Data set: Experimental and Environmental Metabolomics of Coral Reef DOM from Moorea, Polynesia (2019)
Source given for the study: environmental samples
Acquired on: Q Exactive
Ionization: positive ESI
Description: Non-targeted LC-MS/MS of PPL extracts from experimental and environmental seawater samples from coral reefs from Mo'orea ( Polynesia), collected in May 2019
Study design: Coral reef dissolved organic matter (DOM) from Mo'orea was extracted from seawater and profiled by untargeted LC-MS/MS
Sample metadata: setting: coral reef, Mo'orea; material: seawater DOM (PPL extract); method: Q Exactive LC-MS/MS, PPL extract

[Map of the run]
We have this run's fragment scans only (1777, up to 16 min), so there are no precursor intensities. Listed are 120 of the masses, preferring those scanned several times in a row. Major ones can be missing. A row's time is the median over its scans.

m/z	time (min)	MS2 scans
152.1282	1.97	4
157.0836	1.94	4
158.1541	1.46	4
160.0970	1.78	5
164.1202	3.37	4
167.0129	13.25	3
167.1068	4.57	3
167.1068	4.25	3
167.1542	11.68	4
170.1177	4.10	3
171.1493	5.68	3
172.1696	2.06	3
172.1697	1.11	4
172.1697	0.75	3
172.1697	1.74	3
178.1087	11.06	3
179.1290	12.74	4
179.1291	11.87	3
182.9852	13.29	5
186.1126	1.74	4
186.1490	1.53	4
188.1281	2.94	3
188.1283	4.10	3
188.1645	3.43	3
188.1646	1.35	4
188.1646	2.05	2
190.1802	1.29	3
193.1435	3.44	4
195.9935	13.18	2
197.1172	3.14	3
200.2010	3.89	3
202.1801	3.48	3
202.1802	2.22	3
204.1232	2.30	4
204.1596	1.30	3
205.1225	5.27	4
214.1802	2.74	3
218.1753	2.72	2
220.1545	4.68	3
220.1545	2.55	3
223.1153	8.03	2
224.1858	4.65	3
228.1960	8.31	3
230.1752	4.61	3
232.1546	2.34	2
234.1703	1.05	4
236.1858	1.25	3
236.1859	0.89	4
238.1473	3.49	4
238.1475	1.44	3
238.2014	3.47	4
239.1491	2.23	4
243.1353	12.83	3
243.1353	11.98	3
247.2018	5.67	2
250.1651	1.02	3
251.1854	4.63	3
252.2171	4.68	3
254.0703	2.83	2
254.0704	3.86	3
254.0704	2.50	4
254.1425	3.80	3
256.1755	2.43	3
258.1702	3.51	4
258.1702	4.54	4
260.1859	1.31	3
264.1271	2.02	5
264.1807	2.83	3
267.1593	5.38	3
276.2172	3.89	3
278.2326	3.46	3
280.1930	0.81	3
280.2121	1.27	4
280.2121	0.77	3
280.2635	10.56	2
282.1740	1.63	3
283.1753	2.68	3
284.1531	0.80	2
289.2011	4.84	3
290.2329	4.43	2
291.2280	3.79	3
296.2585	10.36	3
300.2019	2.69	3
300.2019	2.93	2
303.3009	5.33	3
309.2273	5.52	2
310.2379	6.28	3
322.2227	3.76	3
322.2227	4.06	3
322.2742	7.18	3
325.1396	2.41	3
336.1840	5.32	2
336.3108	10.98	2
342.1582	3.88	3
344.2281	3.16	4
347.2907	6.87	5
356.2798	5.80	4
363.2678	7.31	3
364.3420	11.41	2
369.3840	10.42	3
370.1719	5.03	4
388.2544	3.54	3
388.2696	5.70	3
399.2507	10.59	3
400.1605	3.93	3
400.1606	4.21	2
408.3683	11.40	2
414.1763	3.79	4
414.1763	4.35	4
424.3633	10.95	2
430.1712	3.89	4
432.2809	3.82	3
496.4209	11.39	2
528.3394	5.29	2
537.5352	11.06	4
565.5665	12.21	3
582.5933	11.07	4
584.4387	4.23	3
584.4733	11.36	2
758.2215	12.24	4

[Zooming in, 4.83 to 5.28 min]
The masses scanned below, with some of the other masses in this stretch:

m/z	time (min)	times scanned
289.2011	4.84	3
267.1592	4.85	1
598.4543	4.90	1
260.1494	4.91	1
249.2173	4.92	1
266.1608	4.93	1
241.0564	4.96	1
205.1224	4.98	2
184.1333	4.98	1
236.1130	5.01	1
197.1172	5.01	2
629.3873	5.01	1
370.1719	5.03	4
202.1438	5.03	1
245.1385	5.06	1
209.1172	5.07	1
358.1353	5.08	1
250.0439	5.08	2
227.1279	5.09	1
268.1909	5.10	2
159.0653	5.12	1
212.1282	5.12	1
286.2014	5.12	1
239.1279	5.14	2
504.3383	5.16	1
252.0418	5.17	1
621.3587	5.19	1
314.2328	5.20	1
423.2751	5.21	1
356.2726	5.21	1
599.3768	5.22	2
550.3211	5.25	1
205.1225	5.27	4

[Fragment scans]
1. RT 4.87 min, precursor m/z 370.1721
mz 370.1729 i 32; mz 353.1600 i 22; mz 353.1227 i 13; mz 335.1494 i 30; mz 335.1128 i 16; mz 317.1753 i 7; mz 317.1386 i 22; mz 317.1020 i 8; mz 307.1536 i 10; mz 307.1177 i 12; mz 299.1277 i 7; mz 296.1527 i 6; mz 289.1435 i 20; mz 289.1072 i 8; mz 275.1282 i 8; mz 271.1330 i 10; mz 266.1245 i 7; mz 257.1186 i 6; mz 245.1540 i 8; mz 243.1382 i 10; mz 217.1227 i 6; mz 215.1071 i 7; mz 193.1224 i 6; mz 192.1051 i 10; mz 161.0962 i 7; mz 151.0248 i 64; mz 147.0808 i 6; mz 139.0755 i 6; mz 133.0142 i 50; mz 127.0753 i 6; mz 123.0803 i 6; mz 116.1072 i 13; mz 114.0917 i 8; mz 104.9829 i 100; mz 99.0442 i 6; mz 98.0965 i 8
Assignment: Tentative composition C14H28NO10+. This spectrum alone may not be enough to confirm it. Confidence 0.52.

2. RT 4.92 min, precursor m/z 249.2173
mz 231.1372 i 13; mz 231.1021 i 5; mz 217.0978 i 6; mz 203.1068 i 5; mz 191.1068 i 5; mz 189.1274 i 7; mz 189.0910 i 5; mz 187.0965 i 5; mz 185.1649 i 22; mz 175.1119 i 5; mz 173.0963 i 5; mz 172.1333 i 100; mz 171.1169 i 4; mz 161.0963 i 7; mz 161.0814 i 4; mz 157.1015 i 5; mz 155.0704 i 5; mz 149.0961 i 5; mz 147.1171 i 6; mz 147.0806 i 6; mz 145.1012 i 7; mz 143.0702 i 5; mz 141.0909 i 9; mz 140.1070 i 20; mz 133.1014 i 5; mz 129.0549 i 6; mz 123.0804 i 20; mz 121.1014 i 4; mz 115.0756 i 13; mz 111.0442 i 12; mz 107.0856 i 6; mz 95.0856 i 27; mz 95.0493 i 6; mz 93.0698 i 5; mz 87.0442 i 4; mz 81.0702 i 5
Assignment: Ranked ion formulas (unconfirmed): C12H29N2O3+, score 0.34.

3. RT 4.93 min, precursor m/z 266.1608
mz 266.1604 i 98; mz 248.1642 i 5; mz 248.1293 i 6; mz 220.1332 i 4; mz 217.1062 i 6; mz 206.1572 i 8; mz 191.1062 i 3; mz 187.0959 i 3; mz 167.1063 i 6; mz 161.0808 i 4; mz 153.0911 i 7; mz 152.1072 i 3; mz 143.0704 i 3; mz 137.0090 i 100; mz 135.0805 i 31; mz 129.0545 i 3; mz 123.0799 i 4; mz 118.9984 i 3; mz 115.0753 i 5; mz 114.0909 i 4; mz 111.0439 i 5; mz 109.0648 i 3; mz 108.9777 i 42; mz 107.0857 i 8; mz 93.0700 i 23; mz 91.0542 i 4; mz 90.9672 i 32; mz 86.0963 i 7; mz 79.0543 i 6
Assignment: Peaks explained: 137.0090 C4H9OS2+, 108.9777 C2H5OS2+, 90.9672 C2H3S2+. Tentative composition C12H28NOS2+. Confidence 0.79.

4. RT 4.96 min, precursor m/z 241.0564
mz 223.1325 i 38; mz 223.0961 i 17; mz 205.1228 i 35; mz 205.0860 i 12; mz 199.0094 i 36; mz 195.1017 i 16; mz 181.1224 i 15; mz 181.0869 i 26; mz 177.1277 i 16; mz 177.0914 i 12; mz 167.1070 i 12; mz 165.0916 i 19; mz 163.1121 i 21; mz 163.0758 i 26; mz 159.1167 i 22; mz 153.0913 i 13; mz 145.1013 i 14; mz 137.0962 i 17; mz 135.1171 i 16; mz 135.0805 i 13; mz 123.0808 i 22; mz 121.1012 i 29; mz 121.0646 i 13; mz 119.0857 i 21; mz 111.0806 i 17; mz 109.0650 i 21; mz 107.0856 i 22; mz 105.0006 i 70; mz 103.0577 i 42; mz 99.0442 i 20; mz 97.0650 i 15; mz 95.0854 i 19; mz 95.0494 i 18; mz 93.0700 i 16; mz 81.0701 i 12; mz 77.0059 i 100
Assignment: Ranked ion formulas (unconfirmed): C8H17O4S2+, score 0.13. Losses from the precursor: C3H6 to 199.0094.

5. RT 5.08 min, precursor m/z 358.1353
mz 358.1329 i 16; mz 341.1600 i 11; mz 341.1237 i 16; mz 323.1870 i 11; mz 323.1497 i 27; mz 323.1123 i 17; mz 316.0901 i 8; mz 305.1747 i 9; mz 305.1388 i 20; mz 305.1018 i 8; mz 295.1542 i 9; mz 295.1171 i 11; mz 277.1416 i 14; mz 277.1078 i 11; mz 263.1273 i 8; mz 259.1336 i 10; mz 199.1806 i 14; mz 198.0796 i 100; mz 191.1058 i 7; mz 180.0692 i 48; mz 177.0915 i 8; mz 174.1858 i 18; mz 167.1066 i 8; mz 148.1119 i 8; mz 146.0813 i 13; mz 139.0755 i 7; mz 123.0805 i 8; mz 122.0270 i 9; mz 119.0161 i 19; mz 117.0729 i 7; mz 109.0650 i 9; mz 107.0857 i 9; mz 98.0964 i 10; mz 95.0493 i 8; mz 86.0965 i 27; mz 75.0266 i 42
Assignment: Fragments with one fitting formula: 146.0813 C6H12NO3+, 109.0650 C7H9O+, 107.0857 C8H11+, 98.0964 C6H12N+, 86.0965 C5H12N+. Often a marker: 86.0965 (leucine or isoleucine immonium); isomers are possible.

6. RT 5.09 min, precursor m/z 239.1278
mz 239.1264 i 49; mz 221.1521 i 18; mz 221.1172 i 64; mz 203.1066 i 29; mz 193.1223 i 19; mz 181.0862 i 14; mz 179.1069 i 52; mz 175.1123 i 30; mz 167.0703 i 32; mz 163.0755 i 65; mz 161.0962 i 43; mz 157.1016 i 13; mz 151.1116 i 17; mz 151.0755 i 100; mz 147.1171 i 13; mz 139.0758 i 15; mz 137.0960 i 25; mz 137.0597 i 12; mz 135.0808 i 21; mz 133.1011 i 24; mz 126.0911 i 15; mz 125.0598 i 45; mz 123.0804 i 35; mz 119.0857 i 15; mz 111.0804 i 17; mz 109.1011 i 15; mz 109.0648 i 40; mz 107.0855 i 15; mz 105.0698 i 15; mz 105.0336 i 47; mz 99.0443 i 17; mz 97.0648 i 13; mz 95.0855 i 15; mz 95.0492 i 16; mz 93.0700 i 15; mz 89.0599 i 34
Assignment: Ion C13H19O4+, likely [M+H]+ of C13H18O4; structure open. Confidence 0.80.

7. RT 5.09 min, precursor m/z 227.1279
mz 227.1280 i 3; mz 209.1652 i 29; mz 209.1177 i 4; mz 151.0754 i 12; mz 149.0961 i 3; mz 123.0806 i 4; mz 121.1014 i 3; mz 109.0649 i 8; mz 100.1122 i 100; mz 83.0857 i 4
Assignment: Ion C12H19O4+, likely [M+H]+ of C12H18O4; structure open. Much of the strong signal is not assigned to this ion.

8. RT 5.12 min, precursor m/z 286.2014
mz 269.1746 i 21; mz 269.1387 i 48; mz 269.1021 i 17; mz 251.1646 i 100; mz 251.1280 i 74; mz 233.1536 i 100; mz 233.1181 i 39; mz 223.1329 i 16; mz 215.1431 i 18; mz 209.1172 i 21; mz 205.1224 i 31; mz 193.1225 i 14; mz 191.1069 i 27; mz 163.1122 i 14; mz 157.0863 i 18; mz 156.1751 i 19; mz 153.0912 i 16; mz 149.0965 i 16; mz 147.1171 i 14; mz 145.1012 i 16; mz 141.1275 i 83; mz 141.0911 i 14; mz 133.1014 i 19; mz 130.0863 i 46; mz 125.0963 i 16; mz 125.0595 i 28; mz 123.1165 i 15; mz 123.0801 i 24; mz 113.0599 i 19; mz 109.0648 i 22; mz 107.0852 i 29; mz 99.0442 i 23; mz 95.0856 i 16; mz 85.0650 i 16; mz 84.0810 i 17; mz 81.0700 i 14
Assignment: Assigned ions: 251.1646 C15H23O3+, 233.1536 C15H21O2+, 141.1275 C9H17O+. Ion formula C15H28NO4+; adduct and structure open. Confidence 0.99.

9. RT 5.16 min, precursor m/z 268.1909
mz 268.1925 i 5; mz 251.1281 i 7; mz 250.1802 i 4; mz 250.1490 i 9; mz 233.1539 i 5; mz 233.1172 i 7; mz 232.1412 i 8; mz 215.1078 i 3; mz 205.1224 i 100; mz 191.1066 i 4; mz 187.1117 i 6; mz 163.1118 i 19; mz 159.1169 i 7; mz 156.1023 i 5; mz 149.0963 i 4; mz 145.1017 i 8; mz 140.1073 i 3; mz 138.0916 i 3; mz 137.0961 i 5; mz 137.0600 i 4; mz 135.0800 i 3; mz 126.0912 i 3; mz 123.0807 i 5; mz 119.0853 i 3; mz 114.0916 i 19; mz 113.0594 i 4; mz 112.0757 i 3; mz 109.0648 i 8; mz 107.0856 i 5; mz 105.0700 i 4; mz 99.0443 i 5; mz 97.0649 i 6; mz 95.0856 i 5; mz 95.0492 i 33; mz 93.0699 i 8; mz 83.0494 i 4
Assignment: Ion formula C15H26NO3+; adduct and structure open. Confidence 1.00.

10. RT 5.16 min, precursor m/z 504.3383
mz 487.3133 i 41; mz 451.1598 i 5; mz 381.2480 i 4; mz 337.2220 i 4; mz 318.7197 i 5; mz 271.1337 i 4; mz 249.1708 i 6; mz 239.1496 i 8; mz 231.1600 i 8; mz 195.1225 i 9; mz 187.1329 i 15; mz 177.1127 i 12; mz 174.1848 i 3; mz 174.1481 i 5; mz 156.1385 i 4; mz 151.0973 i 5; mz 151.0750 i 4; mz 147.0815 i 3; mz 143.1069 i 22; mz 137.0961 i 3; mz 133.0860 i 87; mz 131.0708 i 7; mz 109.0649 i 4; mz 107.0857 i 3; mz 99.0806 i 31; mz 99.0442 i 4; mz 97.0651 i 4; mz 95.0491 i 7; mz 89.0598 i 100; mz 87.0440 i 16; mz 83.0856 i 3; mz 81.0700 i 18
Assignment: Ion C22H50NO11+, likely [M+NH4]+ of C22H46O11; structure open. Confidence 0.97. Likely class: Organooxygen compounds.

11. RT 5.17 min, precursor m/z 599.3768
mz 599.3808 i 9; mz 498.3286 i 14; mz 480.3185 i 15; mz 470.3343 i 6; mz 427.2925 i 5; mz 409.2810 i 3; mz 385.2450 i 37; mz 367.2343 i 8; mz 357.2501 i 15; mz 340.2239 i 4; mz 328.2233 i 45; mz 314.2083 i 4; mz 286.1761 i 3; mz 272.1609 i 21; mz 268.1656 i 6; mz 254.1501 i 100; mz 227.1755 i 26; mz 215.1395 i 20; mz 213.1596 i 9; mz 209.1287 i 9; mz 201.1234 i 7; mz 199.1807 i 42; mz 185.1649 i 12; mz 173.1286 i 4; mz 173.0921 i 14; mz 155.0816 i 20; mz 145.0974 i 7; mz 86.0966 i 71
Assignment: Ion C28H51N6O8+, likely [M+H]+ of C28H50N6O8; structure open. Confidence 0.84.

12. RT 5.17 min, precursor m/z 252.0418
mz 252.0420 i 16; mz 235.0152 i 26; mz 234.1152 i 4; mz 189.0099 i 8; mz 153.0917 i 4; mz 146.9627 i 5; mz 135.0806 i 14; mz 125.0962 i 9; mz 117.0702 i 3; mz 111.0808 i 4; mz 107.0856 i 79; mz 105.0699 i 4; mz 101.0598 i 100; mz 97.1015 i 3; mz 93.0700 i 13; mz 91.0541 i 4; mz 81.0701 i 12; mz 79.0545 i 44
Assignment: Ranked ion formulas (unconfirmed): C12H11ClNO3+, score 0.52; C8H11N3NaO3S+, score 0.16. Assuming C12H11ClNO3+: peaks explained: 235.0152 C12H8ClO3+, 135.0806 C9H11O+, 93.0700 C7H9+, 79.0545 C6H7+. Losses from the precursor: NH3 to 235.0152.

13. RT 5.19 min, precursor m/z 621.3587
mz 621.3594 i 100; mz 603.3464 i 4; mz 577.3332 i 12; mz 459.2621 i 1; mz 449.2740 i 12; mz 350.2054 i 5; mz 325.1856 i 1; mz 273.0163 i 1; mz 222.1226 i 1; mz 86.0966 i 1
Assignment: Elutes with scan 11, and together they fit one molecule, C28H50N6O8, as [M+H]+ there and [M+Na]+ here. So this ion is probably C28H50N6NaO8+.

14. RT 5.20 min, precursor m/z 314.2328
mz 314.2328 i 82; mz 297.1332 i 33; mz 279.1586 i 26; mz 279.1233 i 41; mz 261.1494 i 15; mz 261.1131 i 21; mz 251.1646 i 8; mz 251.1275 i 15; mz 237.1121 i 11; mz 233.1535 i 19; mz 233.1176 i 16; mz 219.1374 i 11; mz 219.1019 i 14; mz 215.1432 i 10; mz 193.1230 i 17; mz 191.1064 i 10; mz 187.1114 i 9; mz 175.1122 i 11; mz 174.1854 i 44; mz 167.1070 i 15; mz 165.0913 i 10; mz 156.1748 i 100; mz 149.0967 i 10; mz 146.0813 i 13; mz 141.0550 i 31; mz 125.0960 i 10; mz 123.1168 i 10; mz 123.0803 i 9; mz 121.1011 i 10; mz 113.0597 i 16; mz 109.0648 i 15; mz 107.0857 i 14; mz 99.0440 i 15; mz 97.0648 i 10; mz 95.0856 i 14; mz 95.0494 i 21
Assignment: Assigned product ions: 174.1854 C10H24NO+, 156.1748 C10H22N+, 141.0550 C7H9O3+, 95.0494 C6H7O+. Tentative composition C17H32NO4+. Confidence 0.83.

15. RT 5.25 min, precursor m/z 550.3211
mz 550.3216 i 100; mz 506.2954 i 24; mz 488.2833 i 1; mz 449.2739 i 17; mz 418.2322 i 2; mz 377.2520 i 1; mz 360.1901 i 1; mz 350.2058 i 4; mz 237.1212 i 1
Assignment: Ion C25H45N5NaO7+, likely [M+Na]+ of C25H45N5O7; structure open. Confidence 0.97.

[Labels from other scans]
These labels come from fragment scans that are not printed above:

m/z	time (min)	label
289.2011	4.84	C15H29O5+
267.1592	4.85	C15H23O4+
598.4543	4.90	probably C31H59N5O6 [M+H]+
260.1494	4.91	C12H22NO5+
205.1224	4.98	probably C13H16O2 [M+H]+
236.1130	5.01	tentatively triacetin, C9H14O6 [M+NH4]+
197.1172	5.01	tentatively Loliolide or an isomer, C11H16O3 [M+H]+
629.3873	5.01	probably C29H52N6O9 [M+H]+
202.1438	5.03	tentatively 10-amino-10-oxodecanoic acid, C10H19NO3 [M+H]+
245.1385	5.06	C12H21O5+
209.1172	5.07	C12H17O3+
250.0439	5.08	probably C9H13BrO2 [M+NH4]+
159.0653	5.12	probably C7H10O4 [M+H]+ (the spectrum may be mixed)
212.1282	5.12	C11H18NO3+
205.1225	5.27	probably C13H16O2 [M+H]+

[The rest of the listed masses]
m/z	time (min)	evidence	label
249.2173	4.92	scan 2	unknown
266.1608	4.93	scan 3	tentatively C12H28NOS2+
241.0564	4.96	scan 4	unknown
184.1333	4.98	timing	probably [M+H-H2O]+ of the molecule that gives 202.1438 (tentatively 10-amino-10-oxodecanoic acid)
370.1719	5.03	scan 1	tentatively C14H28NO10+
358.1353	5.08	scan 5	unknown
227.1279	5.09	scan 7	probably C12H18O4 [M+H]+ (the spectrum may be mixed)
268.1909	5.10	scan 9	C15H26NO3+
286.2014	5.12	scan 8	C15H28NO4+
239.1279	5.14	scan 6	probably C13H18O4 [M+H]+
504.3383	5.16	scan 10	probably C22H46O11 [M+NH4]+
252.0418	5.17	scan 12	unknown
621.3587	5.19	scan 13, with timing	probably [M+Na]+ of the molecule that gives 599.3768 (C28H50N6O8)
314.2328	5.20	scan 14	tentatively C17H32NO4+
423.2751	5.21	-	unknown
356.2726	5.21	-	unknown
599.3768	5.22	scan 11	probably C28H50N6O8 [M+H]+
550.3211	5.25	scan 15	probably C25H45N5O7 [M+Na]+

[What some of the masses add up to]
- At 5.03 min, 2 masses probably come from one molecule, tentatively 10-amino-10-oxodecanoic acid (C10H19NO3): 202.1438 [M+H]+ and 184.1333 [M+H-H2O]+.
- At 5.22 min, 2 masses probably come from one molecule, C28H50N6O8: 599.3768 [M+H]+ and 621.3587 [M+Na]+.